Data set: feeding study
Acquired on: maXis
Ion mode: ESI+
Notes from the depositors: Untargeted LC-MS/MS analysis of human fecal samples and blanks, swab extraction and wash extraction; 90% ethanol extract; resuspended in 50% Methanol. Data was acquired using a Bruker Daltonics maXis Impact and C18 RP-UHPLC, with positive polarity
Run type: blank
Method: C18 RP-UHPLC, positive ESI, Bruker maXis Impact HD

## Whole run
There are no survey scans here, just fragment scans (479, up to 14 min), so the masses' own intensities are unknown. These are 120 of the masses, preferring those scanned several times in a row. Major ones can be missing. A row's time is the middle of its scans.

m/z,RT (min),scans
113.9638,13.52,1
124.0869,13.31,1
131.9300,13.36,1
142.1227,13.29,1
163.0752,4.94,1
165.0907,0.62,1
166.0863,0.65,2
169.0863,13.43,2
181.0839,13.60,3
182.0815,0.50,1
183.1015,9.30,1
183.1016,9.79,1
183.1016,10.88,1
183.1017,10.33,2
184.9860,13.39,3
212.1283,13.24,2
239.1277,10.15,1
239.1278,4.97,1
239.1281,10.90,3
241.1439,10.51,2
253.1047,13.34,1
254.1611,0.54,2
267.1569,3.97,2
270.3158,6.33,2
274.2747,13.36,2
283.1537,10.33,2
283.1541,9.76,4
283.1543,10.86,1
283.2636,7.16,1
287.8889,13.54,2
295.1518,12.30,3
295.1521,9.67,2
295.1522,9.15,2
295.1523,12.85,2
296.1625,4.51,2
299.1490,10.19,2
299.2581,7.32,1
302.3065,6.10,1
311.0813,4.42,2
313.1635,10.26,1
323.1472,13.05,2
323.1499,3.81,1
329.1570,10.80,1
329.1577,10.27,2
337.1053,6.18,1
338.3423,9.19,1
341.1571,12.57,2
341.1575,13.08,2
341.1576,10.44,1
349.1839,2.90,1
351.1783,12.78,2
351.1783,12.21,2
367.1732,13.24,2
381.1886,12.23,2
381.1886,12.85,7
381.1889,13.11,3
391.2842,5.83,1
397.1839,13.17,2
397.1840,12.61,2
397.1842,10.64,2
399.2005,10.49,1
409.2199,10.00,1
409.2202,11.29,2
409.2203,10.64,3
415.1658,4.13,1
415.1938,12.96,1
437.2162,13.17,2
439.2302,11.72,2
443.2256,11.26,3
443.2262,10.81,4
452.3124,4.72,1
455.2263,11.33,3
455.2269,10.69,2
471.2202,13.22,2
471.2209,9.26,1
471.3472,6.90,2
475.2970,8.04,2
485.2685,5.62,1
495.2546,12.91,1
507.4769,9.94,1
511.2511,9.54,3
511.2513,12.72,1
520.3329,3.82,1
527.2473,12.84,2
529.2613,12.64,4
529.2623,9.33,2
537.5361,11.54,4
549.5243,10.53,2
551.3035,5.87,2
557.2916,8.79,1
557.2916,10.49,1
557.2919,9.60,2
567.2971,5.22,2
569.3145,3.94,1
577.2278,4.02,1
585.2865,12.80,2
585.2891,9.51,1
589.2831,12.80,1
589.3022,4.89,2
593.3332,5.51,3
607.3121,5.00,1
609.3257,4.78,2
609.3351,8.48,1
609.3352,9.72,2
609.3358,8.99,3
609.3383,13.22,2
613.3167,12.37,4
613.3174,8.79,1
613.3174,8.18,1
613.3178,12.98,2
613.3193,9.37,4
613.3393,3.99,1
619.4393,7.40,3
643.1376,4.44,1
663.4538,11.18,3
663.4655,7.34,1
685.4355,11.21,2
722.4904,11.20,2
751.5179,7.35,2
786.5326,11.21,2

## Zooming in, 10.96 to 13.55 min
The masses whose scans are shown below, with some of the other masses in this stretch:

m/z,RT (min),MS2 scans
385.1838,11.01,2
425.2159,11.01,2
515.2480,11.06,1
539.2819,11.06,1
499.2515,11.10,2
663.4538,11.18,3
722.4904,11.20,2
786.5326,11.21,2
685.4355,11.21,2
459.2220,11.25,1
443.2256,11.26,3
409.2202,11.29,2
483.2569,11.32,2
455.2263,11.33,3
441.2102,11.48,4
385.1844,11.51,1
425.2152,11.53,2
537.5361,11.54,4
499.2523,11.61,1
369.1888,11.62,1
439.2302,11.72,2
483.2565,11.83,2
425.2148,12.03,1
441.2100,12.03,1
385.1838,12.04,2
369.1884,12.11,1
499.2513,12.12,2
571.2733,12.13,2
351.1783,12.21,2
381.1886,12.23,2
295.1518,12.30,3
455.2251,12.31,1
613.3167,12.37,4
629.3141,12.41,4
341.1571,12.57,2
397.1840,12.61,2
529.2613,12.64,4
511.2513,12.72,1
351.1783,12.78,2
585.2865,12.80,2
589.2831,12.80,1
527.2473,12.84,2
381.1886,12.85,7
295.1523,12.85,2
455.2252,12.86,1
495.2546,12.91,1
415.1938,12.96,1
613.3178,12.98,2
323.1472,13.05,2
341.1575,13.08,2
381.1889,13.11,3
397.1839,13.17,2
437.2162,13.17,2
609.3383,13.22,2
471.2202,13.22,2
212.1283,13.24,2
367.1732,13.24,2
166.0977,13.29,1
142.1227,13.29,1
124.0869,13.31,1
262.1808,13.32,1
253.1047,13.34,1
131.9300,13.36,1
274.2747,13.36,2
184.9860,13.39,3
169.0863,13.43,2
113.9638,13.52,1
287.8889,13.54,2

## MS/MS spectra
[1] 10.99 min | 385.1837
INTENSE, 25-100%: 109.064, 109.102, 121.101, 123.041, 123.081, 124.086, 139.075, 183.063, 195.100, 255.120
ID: Small ions: 109.102 C8H13+.

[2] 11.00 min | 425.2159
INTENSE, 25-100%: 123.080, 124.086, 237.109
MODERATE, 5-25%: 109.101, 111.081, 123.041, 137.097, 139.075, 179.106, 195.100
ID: Best ion formula, uncertain: C20H34NaO8+. The call may need more than this one scan.
Annotated peaks:
  m/z 109.101 C8H13+
  m/z 111.081 C7H11O+
  m/z 139.075 C8H11O2+

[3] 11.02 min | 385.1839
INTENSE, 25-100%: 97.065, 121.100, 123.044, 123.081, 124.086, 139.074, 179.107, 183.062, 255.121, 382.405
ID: Formula candidates: C17H30NaO8+, score 0.14.

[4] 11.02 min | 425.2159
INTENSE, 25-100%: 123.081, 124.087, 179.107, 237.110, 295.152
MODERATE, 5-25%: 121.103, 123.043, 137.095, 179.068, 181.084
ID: Best ion formula, uncertain: C20H34NaO8+. The call may need more than this one scan.
Annotated peaks:
  m/z 179.107 C11H15O2+

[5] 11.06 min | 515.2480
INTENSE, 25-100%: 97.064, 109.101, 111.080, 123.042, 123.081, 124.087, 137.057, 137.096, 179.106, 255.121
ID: Not annotated.

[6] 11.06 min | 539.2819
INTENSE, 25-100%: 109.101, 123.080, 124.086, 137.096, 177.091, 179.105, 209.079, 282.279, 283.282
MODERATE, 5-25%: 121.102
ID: Not annotated.

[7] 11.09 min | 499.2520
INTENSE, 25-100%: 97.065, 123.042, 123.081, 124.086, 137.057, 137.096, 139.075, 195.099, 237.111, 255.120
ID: Best ion formula, uncertain: C23H40NaO10+.
Annotated peaks:
  m/z 97.065 C6H9O+
  m/z 139.075 C8H11O2+

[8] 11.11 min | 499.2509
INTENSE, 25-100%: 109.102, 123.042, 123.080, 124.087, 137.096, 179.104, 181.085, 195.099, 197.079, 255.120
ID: Best ion formula, uncertain: C23H40NaO10+.
Annotated peaks:
  m/z 109.102 C8H13+
  m/z 179.104 C9H16NaO2+

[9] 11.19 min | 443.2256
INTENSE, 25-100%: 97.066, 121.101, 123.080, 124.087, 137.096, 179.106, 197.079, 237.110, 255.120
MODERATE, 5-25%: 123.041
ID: Formula candidates: C20H36NaO9+, score 0.14.

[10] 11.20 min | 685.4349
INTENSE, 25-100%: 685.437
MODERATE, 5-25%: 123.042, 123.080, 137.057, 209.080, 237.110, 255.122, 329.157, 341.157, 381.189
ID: Best ion formula, uncertain: C42H63NaO4P+. Another ion of the same compound would help confirm this.

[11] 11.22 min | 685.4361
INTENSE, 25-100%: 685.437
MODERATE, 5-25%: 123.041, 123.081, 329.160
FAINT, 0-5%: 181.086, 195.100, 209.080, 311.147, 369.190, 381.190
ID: Best ion formula, uncertain: C42H63NaO4P+. Another ion of the same compound would help confirm this.

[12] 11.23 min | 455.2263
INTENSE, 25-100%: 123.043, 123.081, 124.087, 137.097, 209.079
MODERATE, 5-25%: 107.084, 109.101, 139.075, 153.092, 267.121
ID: Best ion formula, uncertain: C21H36NaO9+. The call may need more than this one scan.
Annotated peaks:
  m/z 109.101 C8H13+
  m/z 153.092 C9H13O2+

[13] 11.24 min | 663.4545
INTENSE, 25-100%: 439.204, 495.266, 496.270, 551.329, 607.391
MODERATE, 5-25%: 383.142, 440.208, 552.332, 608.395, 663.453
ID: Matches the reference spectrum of Tris(2,4-di-tert-butylphenyl)phosphate. Formula C42H63O4P, ion [M+H]+, structure CC(C)(C)c1ccc(OP(=O)(Oc2ccc(C(C)(C)C)cc2C(C)(C)C)Oc2ccc(C(C)(C)C)cc2C(C)(C)C)c(C(C)(C)C)c1.
Annotated peaks:
  m/z 383.142 C22H24O4P+
  m/z 439.204 C26H32O4P+
  m/z 495.266 C30H40O4P+
  m/z 551.329 C34H48O4P+
  m/z 607.391 C38H56O4P+ (C4H8 lost)
  m/z 663.453 precursor

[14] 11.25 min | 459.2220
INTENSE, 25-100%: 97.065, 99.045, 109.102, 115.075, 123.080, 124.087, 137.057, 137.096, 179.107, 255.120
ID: Formula candidates: C17H35N2O12+, score 0.08. Small ions: 109.102 C8H13+, 99.045 C5H7O2+.

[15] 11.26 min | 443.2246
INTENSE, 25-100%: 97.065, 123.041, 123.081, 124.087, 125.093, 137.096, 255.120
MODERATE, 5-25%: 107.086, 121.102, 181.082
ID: Formula candidates: C20H36NaO9+, score 0.14. Small ions: 107.086 C8H11+.

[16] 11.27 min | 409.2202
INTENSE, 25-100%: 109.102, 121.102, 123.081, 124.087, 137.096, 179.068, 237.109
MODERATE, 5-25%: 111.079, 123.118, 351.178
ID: Best ion formula, uncertain: C20H34NaO7+. The call may need more than this one scan.
Annotated peaks:
  m/z 109.102 C8H13+
  m/z 123.118 C9H15+

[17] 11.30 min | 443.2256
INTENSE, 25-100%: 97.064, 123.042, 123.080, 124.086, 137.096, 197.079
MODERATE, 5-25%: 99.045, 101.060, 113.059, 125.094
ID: Formula candidates: C20H36NaO9+, score 0.14.

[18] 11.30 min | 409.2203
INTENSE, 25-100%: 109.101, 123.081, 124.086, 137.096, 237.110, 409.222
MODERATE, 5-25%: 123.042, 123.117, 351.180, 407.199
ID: Best ion formula, uncertain: C20H34NaO7+. The call may need more than this one scan.
Annotated peaks:
  m/z 109.101 C8H13+
  m/z 123.117 C9H15+
  m/z 409.222 precursor

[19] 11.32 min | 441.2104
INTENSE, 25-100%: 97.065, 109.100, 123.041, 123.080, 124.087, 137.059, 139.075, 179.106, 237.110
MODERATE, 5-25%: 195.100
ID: Formula candidates: C20H34NaO9+, score 0.14.

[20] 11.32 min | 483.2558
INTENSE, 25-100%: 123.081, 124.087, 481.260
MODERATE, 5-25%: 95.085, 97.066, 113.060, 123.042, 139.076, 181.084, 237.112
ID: Formula candidates: C20H39N2O11+, score 0.15.

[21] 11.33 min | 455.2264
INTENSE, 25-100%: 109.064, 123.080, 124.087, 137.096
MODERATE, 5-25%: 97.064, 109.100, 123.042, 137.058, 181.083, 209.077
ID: Formula candidates: C21H36NaO9+, score 0.11.

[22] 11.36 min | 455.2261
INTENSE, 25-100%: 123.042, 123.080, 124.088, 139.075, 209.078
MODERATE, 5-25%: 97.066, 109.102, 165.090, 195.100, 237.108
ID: Best ion formula, uncertain: C21H36NaO9+. The call may need more than this one scan.
Annotated peaks:
  m/z 97.066 C6H9O+
  m/z 109.102 C8H13+
  m/z 139.075 C8H11O2+
  m/z 165.090 C10H13O2+

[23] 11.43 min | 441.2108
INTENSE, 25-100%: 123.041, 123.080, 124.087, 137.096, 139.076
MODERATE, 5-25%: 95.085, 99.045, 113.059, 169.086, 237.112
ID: Formula candidates: C20H34NaO9+, score 0.10.

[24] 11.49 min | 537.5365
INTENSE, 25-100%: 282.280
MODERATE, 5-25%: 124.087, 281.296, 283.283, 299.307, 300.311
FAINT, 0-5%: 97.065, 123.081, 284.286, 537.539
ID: [M+H]+ of C34H68N2O2; a weak lead is N-[2-(hexadecanoylamino)ethyl]hexadecanamide, CCCCCCCCCCCCCCCC(=O)NCCNC(=O)CCCCCCCCCCCCCCC or something close to it.
Annotated peaks:
  m/z 281.296 C18H37N2+
  m/z 282.280 C18H36NO+
  m/z 299.307 C18H39N2O+
  m/z 537.539 precursor

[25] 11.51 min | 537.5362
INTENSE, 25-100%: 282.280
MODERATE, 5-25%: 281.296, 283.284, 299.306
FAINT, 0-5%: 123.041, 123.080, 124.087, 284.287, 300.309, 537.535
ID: [M+H]+ of C34H68N2O2; a weak lead is N-[2-(hexadecanoylamino)ethyl]hexadecanamide, CCCCCCCCCCCCCCCC(=O)NCCNC(=O)CCCCCCCCCCCCCCC or something close to it.
Annotated peaks:
  m/z 281.296 C18H37N2+
  m/z 282.280 C18H36NO+
  m/z 299.306 C18H39N2O+
  m/z 537.535 precursor

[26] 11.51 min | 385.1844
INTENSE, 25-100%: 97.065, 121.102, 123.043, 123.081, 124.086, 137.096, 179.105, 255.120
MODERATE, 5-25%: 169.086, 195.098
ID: Formula candidates: C17H30NaO8+, score 0.10.

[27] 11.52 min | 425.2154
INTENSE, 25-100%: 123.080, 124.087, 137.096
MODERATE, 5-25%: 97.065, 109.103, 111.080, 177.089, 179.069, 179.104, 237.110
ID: Best ion formula, uncertain: C20H34NaO8+. The call may need more than this one scan.
Annotated peaks:
  m/z 97.065 C6H9O+
  m/z 109.103 C8H13+
  m/z 179.104 C9H16NaO2+

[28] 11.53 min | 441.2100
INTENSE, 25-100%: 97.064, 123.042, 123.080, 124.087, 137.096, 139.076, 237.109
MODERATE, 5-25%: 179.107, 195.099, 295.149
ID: No annotation.

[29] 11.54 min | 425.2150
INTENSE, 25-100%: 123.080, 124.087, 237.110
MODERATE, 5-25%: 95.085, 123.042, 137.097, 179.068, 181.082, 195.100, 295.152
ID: Best ion formula, uncertain: C20H34NaO8+. The call may need more than this one scan.
Annotated peaks:
  m/z 95.085 C7H11+

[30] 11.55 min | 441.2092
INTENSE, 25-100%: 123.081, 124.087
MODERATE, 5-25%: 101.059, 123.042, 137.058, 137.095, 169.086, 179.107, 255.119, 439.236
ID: Formula candidates: C20H34NaO9+, score 0.14.

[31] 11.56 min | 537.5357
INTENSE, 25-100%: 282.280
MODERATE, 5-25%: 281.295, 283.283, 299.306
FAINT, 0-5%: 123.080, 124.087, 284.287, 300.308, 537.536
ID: [M+H]+ of C34H68N2O2; a weak lead is N-[2-(hexadecanoylamino)ethyl]hexadecanamide, CCCCCCCCCCCCCCCC(=O)NCCNC(=O)CCCCCCCCCCCCCCC or something close to it.
Annotated peaks:
  m/z 281.295 C18H37N2+
  m/z 282.280 C18H36NO+
  m/z 299.306 C18H39N2O+
  m/z 537.536 precursor

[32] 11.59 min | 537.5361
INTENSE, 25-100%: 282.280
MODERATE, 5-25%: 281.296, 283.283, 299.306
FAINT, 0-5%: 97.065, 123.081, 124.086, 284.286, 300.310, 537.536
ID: [M+H]+ of C34H68N2O2; a weak lead is N-[2-(hexadecanoylamino)ethyl]hexadecanamide, CCCCCCCCCCCCCCCC(=O)NCCNC(=O)CCCCCCCCCCCCCCC or something close to it.
Annotated peaks:
  m/z 281.296 C18H37N2+
  m/z 282.280 C18H36NO+
  m/z 299.306 C18H39N2O+
  m/z 537.536 precursor

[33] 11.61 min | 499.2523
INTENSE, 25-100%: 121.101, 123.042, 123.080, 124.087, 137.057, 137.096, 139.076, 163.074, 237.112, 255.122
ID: Best ion formula, uncertain: C23H40NaO10+.
Annotated peaks:
  m/z 139.076 C8H11O2+
  m/z 163.074 C8H12NaO2+

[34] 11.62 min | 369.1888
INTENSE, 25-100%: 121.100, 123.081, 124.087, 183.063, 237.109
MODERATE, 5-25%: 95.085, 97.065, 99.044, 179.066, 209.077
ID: Best ion formula, uncertain: C19H29O7+. The call may need more than this one scan.
Annotated peaks:
  m/z 95.085 C7H11+
  m/z 97.065 C6H9O+
  m/z 99.044 C5H7O2+

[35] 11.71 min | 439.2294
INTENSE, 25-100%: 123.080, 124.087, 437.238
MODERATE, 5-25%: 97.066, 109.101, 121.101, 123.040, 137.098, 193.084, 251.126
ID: Small ions: 97.066 C6H9O+.

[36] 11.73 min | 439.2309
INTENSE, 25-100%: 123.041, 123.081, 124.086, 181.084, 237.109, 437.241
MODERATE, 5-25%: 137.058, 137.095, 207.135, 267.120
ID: No confident match or formula.

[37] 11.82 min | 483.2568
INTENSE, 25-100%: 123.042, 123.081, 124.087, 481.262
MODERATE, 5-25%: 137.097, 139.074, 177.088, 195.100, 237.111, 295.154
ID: No confident match or formula.

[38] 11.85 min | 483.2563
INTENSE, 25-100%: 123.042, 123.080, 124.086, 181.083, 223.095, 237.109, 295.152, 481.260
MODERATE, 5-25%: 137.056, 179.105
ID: Unassigned.

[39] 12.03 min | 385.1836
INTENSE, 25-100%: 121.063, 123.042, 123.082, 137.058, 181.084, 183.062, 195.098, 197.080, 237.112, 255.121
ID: Best ion formula, uncertain: C17H30NaO8+.

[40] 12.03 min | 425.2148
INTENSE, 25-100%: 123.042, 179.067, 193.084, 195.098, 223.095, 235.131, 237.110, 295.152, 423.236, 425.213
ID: C20H34NaO8+; most likely C20H34O8 as [M+Na]+. No structure assigned.

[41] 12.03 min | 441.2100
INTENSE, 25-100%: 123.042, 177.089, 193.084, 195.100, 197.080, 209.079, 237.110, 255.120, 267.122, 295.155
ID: Formula candidates: C20H34NaO9+, score 0.12.

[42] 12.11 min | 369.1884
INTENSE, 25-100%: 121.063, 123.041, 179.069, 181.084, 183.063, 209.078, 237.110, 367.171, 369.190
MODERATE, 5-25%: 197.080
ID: C17H30NaO7+; most likely C17H30O7 as [M+Na]+. No structure assigned. This scan alone may not settle the call.

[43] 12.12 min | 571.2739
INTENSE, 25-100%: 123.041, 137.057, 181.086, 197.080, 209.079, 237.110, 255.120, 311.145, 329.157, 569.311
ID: Formula candidates: C26H44NaO12+, score 0.08.

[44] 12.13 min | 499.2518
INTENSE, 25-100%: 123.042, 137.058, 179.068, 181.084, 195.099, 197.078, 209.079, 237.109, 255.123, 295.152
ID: Formula candidates: C23H40NaO10+, score 0.10.

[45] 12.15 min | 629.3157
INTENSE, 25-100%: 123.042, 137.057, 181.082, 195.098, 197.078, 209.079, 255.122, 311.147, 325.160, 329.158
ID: Formula candidates: C29H50NaO13+, score 0.11.

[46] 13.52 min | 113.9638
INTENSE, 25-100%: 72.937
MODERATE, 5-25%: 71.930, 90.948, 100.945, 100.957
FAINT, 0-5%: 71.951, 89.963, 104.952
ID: Reads as inorganic or metal-containing ion.

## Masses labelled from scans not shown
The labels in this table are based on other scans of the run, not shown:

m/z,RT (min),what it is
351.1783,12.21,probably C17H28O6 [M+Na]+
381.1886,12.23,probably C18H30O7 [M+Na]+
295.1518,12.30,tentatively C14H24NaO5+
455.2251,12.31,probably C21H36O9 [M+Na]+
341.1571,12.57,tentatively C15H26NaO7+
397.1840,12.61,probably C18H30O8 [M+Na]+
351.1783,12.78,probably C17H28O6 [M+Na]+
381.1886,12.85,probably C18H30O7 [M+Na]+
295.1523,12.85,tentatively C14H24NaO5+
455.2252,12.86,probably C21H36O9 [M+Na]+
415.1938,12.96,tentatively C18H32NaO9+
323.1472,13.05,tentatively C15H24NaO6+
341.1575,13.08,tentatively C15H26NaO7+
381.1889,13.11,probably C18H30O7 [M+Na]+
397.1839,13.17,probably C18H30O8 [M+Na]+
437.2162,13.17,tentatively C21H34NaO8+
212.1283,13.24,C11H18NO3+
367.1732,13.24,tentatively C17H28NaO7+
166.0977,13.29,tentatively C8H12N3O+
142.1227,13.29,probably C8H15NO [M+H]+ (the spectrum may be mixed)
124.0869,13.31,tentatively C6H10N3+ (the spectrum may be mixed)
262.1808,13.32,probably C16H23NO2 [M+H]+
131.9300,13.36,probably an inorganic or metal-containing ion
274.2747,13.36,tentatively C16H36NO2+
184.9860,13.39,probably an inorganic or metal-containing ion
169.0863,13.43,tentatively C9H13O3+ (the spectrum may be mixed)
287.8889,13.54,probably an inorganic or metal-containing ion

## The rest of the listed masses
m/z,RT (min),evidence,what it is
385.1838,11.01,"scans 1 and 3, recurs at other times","not assigned (perhaps background, or a peak's tail)"
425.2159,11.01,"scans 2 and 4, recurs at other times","tentatively C20H34NaO8+ (perhaps background, or a peak's tail)"
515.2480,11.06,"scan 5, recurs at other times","not assigned (perhaps background, or a peak's tail)"
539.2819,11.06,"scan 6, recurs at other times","not assigned (perhaps background, or a peak's tail)"
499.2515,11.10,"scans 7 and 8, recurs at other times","tentatively C23H40NaO10+ (perhaps background, or a peak's tail)"
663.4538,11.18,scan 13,"putatively Tris(2,4-di-tert-butylphenyl)phosphate, C42H63O4P [M+H]+, usually a lab contaminant"
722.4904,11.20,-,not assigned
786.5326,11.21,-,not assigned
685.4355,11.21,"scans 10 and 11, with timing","probably [M+Na]+ of the molecule that gives 663.4538 (putatively Tris(2,4-di-tert-butylphenyl)phosphate), usually a lab contaminant"
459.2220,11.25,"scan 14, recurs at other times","not assigned (perhaps background, or a peak's tail)"
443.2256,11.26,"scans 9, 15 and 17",not assigned
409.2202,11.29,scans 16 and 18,tentatively C20H34NaO7+
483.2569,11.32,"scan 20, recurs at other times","not assigned (perhaps background, or a peak's tail)"
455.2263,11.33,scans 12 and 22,tentatively C21H36NaO9+
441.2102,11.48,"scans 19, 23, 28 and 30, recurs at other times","not assigned (perhaps background, or a peak's tail)"
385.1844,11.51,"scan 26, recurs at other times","not assigned (perhaps background, or a peak's tail)"
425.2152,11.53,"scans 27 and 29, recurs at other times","tentatively C20H34NaO8+ (perhaps background, or a peak's tail)"
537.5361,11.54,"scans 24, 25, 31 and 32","tentatively N-[2-(hexadecanoylamino)ethyl]hexadecanamide or an isomer, C34H68N2O2 [M+H]+, usually a lab contaminant"
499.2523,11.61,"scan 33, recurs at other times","tentatively C23H40NaO10+ (perhaps background, or a peak's tail)"
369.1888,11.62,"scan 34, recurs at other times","tentatively C19H29O7+ (perhaps background, or a peak's tail)"
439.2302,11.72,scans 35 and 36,not assigned
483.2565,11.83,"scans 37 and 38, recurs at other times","not assigned (perhaps background, or a peak's tail)"
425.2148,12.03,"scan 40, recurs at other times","probably C20H34O8 [M+Na]+ (perhaps background, or a peak's tail)"
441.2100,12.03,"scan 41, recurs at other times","not assigned (perhaps background, or a peak's tail)"
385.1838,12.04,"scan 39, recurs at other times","tentatively C17H30NaO8+ (perhaps background, or a peak's tail)"
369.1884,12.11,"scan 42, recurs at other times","probably C17H30O7 [M+Na]+ (perhaps background, or a peak's tail)"
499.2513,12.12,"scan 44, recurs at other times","not assigned (perhaps background, or a peak's tail)"
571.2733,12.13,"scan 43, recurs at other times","not assigned (perhaps background, or a peak's tail)"
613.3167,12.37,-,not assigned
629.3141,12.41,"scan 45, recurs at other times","not assigned (perhaps background, or a peak's tail)"
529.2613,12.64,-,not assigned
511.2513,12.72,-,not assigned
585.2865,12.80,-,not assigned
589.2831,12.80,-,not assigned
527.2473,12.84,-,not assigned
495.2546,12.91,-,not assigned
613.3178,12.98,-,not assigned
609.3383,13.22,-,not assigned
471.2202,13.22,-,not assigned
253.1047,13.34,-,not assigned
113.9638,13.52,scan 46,probably an inorganic or metal-containing ion

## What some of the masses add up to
- At 11.18 min, 2 masses probably come from one molecule, putatively Tris(2,4-di-tert-butylphenyl)phosphate (C42H63O4P), usually a lab contaminant: 663.4538 [M+H]+ and 685.4355 [M+Na]+.